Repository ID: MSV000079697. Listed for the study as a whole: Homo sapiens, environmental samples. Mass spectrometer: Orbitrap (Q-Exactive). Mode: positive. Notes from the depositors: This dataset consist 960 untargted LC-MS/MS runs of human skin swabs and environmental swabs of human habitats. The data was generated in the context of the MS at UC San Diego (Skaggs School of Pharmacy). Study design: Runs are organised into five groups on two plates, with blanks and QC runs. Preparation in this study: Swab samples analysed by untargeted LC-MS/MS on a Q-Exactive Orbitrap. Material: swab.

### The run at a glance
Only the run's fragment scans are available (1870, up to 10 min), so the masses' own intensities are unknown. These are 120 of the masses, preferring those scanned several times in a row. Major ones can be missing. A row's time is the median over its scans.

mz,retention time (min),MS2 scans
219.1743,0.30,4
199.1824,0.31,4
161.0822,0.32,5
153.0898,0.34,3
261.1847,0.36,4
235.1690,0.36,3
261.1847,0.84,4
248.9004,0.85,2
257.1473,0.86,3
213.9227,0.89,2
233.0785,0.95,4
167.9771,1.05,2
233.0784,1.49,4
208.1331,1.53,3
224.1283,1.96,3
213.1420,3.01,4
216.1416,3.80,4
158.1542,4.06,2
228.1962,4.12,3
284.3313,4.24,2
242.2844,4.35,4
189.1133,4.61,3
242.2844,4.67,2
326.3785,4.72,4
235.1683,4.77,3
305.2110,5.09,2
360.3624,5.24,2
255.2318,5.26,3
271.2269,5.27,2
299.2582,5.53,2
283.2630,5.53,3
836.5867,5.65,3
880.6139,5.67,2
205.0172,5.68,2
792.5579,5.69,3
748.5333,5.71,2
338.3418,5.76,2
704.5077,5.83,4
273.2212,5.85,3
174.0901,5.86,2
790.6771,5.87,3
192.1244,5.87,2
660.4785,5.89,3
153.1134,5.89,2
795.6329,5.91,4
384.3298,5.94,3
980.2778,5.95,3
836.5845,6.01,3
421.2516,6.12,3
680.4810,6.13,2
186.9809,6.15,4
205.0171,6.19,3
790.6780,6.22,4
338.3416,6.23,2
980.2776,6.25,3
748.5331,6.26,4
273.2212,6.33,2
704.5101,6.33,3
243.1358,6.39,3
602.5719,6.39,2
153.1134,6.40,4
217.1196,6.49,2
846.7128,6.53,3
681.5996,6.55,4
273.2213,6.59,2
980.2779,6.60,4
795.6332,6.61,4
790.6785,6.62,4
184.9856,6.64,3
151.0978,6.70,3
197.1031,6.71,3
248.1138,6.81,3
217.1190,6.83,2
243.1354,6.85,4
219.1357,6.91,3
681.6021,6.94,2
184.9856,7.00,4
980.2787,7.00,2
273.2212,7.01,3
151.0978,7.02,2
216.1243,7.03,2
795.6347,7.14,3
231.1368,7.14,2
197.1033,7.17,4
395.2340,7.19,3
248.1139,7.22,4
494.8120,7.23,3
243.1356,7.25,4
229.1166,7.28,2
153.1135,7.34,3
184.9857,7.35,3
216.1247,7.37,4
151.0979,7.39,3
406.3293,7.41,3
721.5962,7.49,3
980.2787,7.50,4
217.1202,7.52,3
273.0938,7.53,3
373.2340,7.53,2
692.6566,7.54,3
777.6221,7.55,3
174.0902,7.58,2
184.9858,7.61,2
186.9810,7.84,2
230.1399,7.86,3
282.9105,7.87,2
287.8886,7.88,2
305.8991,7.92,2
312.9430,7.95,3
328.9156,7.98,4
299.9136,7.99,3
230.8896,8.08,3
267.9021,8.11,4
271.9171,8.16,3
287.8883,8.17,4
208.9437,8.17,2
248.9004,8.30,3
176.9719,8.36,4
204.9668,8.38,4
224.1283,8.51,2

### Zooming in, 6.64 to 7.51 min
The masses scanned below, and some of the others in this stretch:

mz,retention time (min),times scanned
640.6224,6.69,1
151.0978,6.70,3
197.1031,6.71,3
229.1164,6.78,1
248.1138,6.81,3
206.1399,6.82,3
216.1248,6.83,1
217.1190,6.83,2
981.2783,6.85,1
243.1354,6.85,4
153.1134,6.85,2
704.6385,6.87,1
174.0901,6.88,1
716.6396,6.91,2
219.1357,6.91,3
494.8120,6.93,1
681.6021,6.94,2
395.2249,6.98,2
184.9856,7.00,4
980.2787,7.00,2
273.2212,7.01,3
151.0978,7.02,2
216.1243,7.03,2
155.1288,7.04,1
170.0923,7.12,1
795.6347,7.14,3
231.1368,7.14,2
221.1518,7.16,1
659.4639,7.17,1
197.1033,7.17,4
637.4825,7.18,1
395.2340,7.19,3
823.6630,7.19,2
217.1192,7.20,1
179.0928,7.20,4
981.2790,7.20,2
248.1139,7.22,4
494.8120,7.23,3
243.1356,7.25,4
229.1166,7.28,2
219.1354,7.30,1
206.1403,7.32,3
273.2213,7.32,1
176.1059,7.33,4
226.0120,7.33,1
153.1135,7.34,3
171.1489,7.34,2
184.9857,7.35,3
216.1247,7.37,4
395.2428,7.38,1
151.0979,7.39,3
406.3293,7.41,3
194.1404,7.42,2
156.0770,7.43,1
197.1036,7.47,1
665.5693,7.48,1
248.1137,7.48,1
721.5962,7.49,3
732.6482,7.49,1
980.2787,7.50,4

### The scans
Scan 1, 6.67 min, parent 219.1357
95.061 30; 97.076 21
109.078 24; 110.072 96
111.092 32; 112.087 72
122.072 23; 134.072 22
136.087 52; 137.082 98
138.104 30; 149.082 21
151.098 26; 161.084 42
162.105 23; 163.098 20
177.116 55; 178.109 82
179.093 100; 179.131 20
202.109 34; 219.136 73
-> Ion formula C10H15N6+; adduct and structure open.
Annotated peaks:
m/z 95.061 C5H7N2+
m/z 97.076 C5H9N2+
m/z 110.072 C5H8N3+
m/z 111.092 C6H11N2+
m/z 112.087 C5H10N3+
m/z 122.072 C6H8N3+
m/z 134.072 C7H8N3+
m/z 136.087 C7H10N3+
m/z 137.082 C6H9N4+
m/z 149.082 C7H9N4+
m/z 151.098 C7H11N4+
m/z 163.098 C8H11N4+
m/z 178.109 C8H12N5+
m/z 202.109 C10H12N5+
m/z 219.136 C10H15N6+ precursor

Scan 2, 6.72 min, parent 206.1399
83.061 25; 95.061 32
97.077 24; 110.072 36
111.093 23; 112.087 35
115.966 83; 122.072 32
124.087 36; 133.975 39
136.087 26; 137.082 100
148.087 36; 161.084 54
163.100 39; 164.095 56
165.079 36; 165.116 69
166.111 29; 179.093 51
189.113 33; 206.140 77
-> Best ion formula, uncertain: C10H16N5+.

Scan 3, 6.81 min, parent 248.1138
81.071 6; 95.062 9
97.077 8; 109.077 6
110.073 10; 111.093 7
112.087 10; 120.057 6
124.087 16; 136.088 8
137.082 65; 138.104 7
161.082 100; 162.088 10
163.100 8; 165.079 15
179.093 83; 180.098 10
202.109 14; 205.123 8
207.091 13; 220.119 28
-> Losses from the precursor: CO to 220.119, CH2O2 to 202.109. Candidate ion formulas, none certain: C11H14N5O2+, score 0.87. The first would be C11H13N5O2 as [M+H]+. If C11H14N5O2+: peaks explained: 220.119 C10H14N5O+, 202.109 C10H12N5+, 179.093 C8H11N4O+, 161.082 C8H9N4+, 137.082 C6H9N4+, 124.087 C6H10N3+, 112.087 C5H10N3+. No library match.

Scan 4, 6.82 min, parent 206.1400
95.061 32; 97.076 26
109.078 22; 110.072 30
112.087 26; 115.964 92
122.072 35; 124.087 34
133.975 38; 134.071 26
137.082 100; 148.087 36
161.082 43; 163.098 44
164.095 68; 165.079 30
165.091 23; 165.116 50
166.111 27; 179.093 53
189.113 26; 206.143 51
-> Losses from the precursor: NH3 to 189.113, C2H7N to 161.082. Low-mass fragments fit 148.087 C8H10N3+, 134.071 C7H8N3+, 124.087 C6H10N3+, 122.072 C6H8N3+, 112.087 C5H10N3+, 97.076 C5H9N2+, 95.061 C5H7N2+. Formula: undetermined. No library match.

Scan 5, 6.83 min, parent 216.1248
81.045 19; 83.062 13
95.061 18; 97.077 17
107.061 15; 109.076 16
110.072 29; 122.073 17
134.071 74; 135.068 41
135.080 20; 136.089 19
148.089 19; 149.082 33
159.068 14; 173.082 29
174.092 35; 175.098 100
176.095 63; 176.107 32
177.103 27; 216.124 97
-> Best ion formula, uncertain: C11H14N5+. The call may need more than this one scan.

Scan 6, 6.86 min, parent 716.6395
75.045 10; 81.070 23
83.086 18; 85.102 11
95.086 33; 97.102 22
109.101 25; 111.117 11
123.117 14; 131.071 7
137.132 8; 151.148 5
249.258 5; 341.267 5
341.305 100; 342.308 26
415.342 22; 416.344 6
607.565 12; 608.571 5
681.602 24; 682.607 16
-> Best ion formula, uncertain: C42H86NO7+.
Annotated peaks:
m/z 75.045 C3H7O2+
m/z 81.070 C6H9+
m/z 83.086 C6H11+
m/z 85.102 C6H13+
m/z 95.086 C7H11+
m/z 97.102 C7H13+
m/z 109.101 C8H13+
m/z 111.117 C8H15+
m/z 123.117 C9H15+
m/z 131.071 C6H11O3+
m/z 137.132 C10H17+
m/z 151.148 C11H19+
m/z 249.258 C18H33+
m/z 341.305 C21H41O3+
m/z 415.342 C24H47O5+
m/z 607.565 C39H75O4+
m/z 681.602 C42H81O6+

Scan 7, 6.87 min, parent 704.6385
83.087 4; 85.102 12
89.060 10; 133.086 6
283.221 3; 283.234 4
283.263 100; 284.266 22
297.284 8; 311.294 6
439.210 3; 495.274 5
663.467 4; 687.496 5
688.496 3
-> Candidate ion formulas, none certain: C41H86NO7+, score 0.50. If C41H86NO7+: peaks explained: 311.294 C20H39O2+, 283.263 C18H35O2+, 85.102 C6H13+. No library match.

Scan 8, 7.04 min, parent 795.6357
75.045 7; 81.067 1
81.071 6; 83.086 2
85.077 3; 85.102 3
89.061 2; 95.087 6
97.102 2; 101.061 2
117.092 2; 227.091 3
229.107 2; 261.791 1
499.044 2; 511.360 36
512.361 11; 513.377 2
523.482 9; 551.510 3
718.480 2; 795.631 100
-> Likely formula C45H88O9 ([M+Na]+, ion C45H88NaO9+).

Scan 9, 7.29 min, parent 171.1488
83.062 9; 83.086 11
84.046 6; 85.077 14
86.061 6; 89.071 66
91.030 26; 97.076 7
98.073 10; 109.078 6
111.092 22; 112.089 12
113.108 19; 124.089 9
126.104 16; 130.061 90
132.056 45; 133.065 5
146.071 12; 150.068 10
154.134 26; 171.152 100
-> Low-mass fragments fit 113.108 C6H13N2+, 111.092 C6H11N2+, 97.076 C5H9N2+, 89.071 C3H9N2O+, 86.061 C4H8NO+, 83.086 C6H11+. Formula: undetermined. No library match.

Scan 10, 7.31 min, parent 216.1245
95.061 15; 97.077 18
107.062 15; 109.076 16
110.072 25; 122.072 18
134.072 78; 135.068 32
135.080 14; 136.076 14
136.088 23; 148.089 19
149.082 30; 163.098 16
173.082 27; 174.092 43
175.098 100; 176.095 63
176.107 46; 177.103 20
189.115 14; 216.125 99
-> Ion formula C11H14N5+; adduct and structure open. This scan alone may not settle the call.

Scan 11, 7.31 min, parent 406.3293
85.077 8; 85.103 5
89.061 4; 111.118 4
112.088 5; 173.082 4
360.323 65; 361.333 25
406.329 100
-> Likely formula C23H45NO3 ([M+Na]+, ion C23H45NNaO3+). This scan alone may not settle the call.
Possible structures for C23H45NO3 [M+Na]+ (probability):
Serinolamide A, CCCCCCCCCCCCCC=CCCC(=O)N(C)C(CO)COC (0.11)
11-(dodecanoylamino)undecanoic acid, CCCCCCCCCCCC(=O)NCCCCCCCCCCC(=O)O (0.03)
not listed (0.86)
Annotated peaks:
m/z 360.323 C22H43NNaO+
m/z 406.329 C23H45NNaO3+ precursor

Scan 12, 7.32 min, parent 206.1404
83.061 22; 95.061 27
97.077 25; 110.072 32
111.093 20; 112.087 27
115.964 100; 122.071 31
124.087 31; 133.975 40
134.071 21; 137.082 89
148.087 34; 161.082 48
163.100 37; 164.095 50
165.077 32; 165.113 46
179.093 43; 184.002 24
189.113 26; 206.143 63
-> Losses from the precursor: NH3 to 189.113, C2H7N to 161.082. Low-mass fragments fit 148.087 C8H10N3+, 134.071 C7H8N3+, 122.071 C6H8N3+, 110.072 C5H8N3+, 97.077 C5H9N2+, 95.061 C5H7N2+, 83.061 C4H7N2+. Formula: undetermined. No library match.

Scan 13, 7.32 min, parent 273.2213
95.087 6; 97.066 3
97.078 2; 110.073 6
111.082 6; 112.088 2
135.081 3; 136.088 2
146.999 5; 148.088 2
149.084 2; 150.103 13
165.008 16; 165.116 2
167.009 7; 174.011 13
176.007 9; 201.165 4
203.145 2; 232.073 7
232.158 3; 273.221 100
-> Best ion formula, uncertain: C19H29O+. This scan alone may not settle the call.

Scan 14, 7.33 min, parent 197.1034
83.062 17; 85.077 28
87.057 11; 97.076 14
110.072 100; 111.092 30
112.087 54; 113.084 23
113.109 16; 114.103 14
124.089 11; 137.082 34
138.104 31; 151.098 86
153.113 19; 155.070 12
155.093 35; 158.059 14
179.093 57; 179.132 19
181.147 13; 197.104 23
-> Likely formula C8H12N4O2 ([M+H]+, ion C8H13N4O2+).
Possible structures for C8H12N4O2 [M+H]+ (probability):
2-acetamido-3-(1H-imidazol-5-yl)propanamide, CC(=O)NC(Cc1cnc[nH]1)C(N)=O (0.09)
N-acetyl-2-amino-3-(1H-imidazol-5-yl)propanamide, CC(=O)NC(=O)C(N)Cc1cnc[nH]1 (0.06)
CC(=N)NC(Cc1cnc[nH]1)C(=O)O (in silico) (0.03)
not listed (0.82)
Annotated peaks:
m/z 85.077 C4H9N2+
m/z 97.076 C5H9N2+
m/z 110.072 C5H8N3+
m/z 111.092 C6H11N2+
m/z 112.087 C5H10N3+
m/z 114.103 C5H12N3+
m/z 137.082 C6H9N4+
m/z 151.098 C7H11N4+
m/z 153.113 C7H13N4+
m/z 155.070 C6H9N3O2+•
m/z 155.093 C6H11N4O+
m/z 179.093 C8H11N4O+
m/z 197.104 C8H13N4O2+ precursor

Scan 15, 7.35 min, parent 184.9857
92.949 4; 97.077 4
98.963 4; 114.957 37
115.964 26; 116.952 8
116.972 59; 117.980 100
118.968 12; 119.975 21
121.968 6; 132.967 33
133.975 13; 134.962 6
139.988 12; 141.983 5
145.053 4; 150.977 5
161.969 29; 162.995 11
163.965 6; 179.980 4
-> Reads as inorganic or metal-containing ion.

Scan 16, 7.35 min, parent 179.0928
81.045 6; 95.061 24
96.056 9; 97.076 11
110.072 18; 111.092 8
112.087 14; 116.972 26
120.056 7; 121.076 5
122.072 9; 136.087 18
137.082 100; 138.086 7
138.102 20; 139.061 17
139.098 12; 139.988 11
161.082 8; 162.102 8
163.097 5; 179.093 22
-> Likely formula C8H10N4O ([M+H]+, ion C8H11N4O+).
Annotated peaks:
m/z 81.045 C4H5N2+
m/z 95.061 C5H7N2+
m/z 96.056 C4H6N3+
m/z 97.076 C5H9N2+
m/z 110.072 C5H8N3+
m/z 111.092 C6H11N2+
m/z 112.087 C5H10N3+
m/z 120.056 C6H6N3+
m/z 121.076 C7H9N2+
m/z 122.072 C6H8N3+
m/z 136.087 C7H10N3+
m/z 137.082 C6H9N4+
m/z 139.061 C5H7N4O+
m/z 161.082 C8H9N4+
m/z 179.093 C8H11N4O+ precursor

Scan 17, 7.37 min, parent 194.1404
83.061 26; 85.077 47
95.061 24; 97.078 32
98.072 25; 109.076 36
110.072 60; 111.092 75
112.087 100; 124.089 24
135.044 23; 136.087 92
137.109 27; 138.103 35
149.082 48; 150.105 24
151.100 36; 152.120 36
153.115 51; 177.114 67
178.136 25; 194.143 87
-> Losses from the precursor: NH3 to 177.114, C2H7N to 149.082. Candidate ion formulas, none certain: C9H16N5+, score 0.78. The first would be C9H15N5 as [M+H]+. If C9H16N5+: peaks explained: 149.082 C7H9N4+, 138.103 C7H12N3+, 136.087 C7H10N3+, 112.087 C5H10N3+, 111.092 C6H11N2+, 110.072 C5H8N3+, 109.076 C6H9N2+, 98.072 C4H8N3+, 95.061 C5H7N2+, 85.077 C4H9N2+, 83.061 C4H7N2+. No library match.

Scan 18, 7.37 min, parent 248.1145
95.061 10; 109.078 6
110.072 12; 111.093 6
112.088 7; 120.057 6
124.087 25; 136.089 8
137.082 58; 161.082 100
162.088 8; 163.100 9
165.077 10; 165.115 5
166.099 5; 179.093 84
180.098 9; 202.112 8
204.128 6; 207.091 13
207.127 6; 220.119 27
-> Best ion formula, uncertain: C11H14N5O2+.
Annotated peaks:
m/z 95.061 C5H7N2+
m/z 110.072 C5H8N3+
m/z 124.087 C6H10N3+
m/z 137.082 C6H9N4+
m/z 161.082 C8H9N4+
m/z 165.077 C7H9N4O+
m/z 165.115 C8H13N4+
m/z 179.093 C8H11N4O+
m/z 220.119 C10H14N5O+

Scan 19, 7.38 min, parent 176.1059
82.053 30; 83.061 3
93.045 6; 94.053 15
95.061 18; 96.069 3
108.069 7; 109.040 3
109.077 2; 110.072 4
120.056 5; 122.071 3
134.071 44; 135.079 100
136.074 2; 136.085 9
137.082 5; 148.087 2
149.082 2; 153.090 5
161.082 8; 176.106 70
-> Best ion formula, uncertain: C11H14NO+. This scan alone may not settle the call.

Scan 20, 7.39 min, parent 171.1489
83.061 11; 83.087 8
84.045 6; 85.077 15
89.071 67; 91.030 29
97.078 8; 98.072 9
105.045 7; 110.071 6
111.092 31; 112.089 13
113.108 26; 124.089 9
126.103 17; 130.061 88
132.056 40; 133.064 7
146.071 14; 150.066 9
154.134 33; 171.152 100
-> Low-mass fragments fit 126.103 C6H12N3+, 113.108 C6H13N2+, 111.092 C6H11N2+, 89.071 C3H9N2O+, 85.077 C4H9N2+, 84.045 C4H6NO+, 83.061 C4H7N2+. Formula: undetermined. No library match.

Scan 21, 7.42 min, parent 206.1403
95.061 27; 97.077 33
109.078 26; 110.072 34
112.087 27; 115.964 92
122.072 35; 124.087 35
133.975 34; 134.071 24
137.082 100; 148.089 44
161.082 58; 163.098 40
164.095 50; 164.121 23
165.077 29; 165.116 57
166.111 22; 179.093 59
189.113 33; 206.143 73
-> Losses from the precursor: NH3 to 189.113, C2H7N to 161.082. Low-mass fragments fit 134.071 C7H8N3+, 124.087 C6H10N3+, 122.072 C6H8N3+, 97.077 C5H9N2+, 95.061 C5H7N2+. Formula: undetermined. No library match.

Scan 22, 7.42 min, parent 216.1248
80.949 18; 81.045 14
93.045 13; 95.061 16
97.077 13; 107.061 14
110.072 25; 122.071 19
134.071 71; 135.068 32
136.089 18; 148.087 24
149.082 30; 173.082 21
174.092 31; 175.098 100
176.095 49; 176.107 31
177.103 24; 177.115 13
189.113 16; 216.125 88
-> Ion formula C11H14N5+; adduct and structure open. This scan alone may not settle the call.
Annotated peaks:
m/z 81.045 C4H5N2+
m/z 93.045 C5H5N2+
m/z 95.061 C5H7N2+
m/z 97.077 C5H9N2+
m/z 107.061 C6H7N2+
m/z 110.072 C5H8N3+
m/z 122.071 C6H8N3+
m/z 134.071 C7H8N3+
m/z 148.087 C8H10N3+
m/z 149.082 C7H9N4+
m/z 173.082 C9H9N4+
m/z 175.098 C9H11N4+
m/z 189.113 C10H13N4+
m/z 216.125 C11H14N5+ precursor

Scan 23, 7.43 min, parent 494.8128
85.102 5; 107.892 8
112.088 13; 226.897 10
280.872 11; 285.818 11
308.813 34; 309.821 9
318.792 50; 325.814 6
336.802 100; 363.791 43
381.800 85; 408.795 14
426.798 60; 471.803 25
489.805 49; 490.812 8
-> Reads as inorganic or metal-containing ion.

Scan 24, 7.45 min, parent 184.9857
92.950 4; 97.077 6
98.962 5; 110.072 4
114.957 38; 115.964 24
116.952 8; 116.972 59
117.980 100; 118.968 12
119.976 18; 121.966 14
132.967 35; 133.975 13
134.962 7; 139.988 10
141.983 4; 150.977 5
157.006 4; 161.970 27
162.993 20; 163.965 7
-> Reads as inorganic or metal-containing ion.

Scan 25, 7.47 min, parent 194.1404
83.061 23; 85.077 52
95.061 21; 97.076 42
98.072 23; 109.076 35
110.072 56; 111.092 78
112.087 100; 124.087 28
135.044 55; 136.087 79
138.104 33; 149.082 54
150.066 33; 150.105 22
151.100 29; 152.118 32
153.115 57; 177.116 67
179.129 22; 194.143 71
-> Losses from the precursor: C2H7N to 149.082. Candidate ion formulas, none certain: C9H16N5+, score 0.73. The first would be C9H15N5 as [M+H]+. If C9H16N5+: assigned product ions: 152.118 C8H14N3+, 149.082 C7H9N4+, 136.087 C7H10N3+, 124.087 C6H10N3+, 112.087 C5H10N3+, 111.092 C6H11N2+, 110.072 C5H8N3+, 109.076 C6H9N2+, 98.072 C4H8N3+, 97.076 C5H9N2+, 95.061 C5H7N2+, 85.077 C4H9N2+, 83.061 C4H7N2+. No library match.

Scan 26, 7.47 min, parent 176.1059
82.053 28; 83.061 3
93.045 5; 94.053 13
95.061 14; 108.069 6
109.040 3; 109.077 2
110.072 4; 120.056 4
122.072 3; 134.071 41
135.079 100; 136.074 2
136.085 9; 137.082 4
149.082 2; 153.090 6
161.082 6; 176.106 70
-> Best ion formula, uncertain: C11H14NO+. This scan alone may not settle the call.

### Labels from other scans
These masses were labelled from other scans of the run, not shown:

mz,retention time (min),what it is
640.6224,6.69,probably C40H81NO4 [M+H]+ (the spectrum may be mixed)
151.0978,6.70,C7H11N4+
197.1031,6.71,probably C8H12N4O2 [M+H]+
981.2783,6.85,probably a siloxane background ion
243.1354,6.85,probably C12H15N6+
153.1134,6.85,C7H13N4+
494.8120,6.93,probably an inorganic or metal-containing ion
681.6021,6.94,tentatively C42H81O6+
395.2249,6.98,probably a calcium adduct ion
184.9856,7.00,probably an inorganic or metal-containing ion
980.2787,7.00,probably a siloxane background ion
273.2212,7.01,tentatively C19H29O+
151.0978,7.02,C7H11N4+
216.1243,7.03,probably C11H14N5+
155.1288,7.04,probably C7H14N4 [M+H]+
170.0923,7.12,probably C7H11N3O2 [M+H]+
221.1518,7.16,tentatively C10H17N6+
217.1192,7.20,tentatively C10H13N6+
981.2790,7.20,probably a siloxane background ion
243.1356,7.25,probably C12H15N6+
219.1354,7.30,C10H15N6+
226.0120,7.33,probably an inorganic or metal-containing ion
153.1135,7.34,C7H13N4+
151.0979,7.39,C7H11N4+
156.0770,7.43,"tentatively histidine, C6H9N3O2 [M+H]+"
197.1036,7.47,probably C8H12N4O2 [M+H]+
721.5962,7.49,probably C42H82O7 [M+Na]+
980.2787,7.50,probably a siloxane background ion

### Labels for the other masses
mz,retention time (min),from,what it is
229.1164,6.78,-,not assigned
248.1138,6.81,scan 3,not assigned
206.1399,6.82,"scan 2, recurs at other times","tentatively C10H16N5+ (perhaps background, or a peak's tail)"
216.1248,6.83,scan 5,tentatively C11H14N5+
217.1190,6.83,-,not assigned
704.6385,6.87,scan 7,not assigned
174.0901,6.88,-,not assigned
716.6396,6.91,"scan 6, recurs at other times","tentatively C42H86NO7+ (perhaps background, or a peak's tail)"
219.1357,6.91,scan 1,C10H15N6+
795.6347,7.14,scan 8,probably C45H88O9 [M+Na]+
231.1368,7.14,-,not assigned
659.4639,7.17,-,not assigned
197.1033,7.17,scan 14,probably C8H12N4O2 [M+H]+
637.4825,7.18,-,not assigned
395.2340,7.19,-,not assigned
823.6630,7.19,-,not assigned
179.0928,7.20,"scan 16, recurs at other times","probably C8H10N4O [M+H]+ (perhaps background, or a peak's tail)"
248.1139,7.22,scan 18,tentatively C11H14N5O2+
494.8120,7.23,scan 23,probably an inorganic or metal-containing ion
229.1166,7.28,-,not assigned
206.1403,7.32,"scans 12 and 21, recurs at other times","not assigned (perhaps background, or a peak's tail)"
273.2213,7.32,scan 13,tentatively C19H29O+
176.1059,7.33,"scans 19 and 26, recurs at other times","tentatively C11H14NO+ (perhaps background, or a peak's tail)"
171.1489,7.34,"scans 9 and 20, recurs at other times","not assigned (perhaps background, or a peak's tail)"
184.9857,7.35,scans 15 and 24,probably an inorganic or metal-containing ion
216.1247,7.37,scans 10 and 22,probably C11H14N5+
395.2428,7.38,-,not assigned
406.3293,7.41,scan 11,probably C23H45NO3 [M+Na]+
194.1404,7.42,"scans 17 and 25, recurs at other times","not assigned (perhaps background, or a peak's tail)"
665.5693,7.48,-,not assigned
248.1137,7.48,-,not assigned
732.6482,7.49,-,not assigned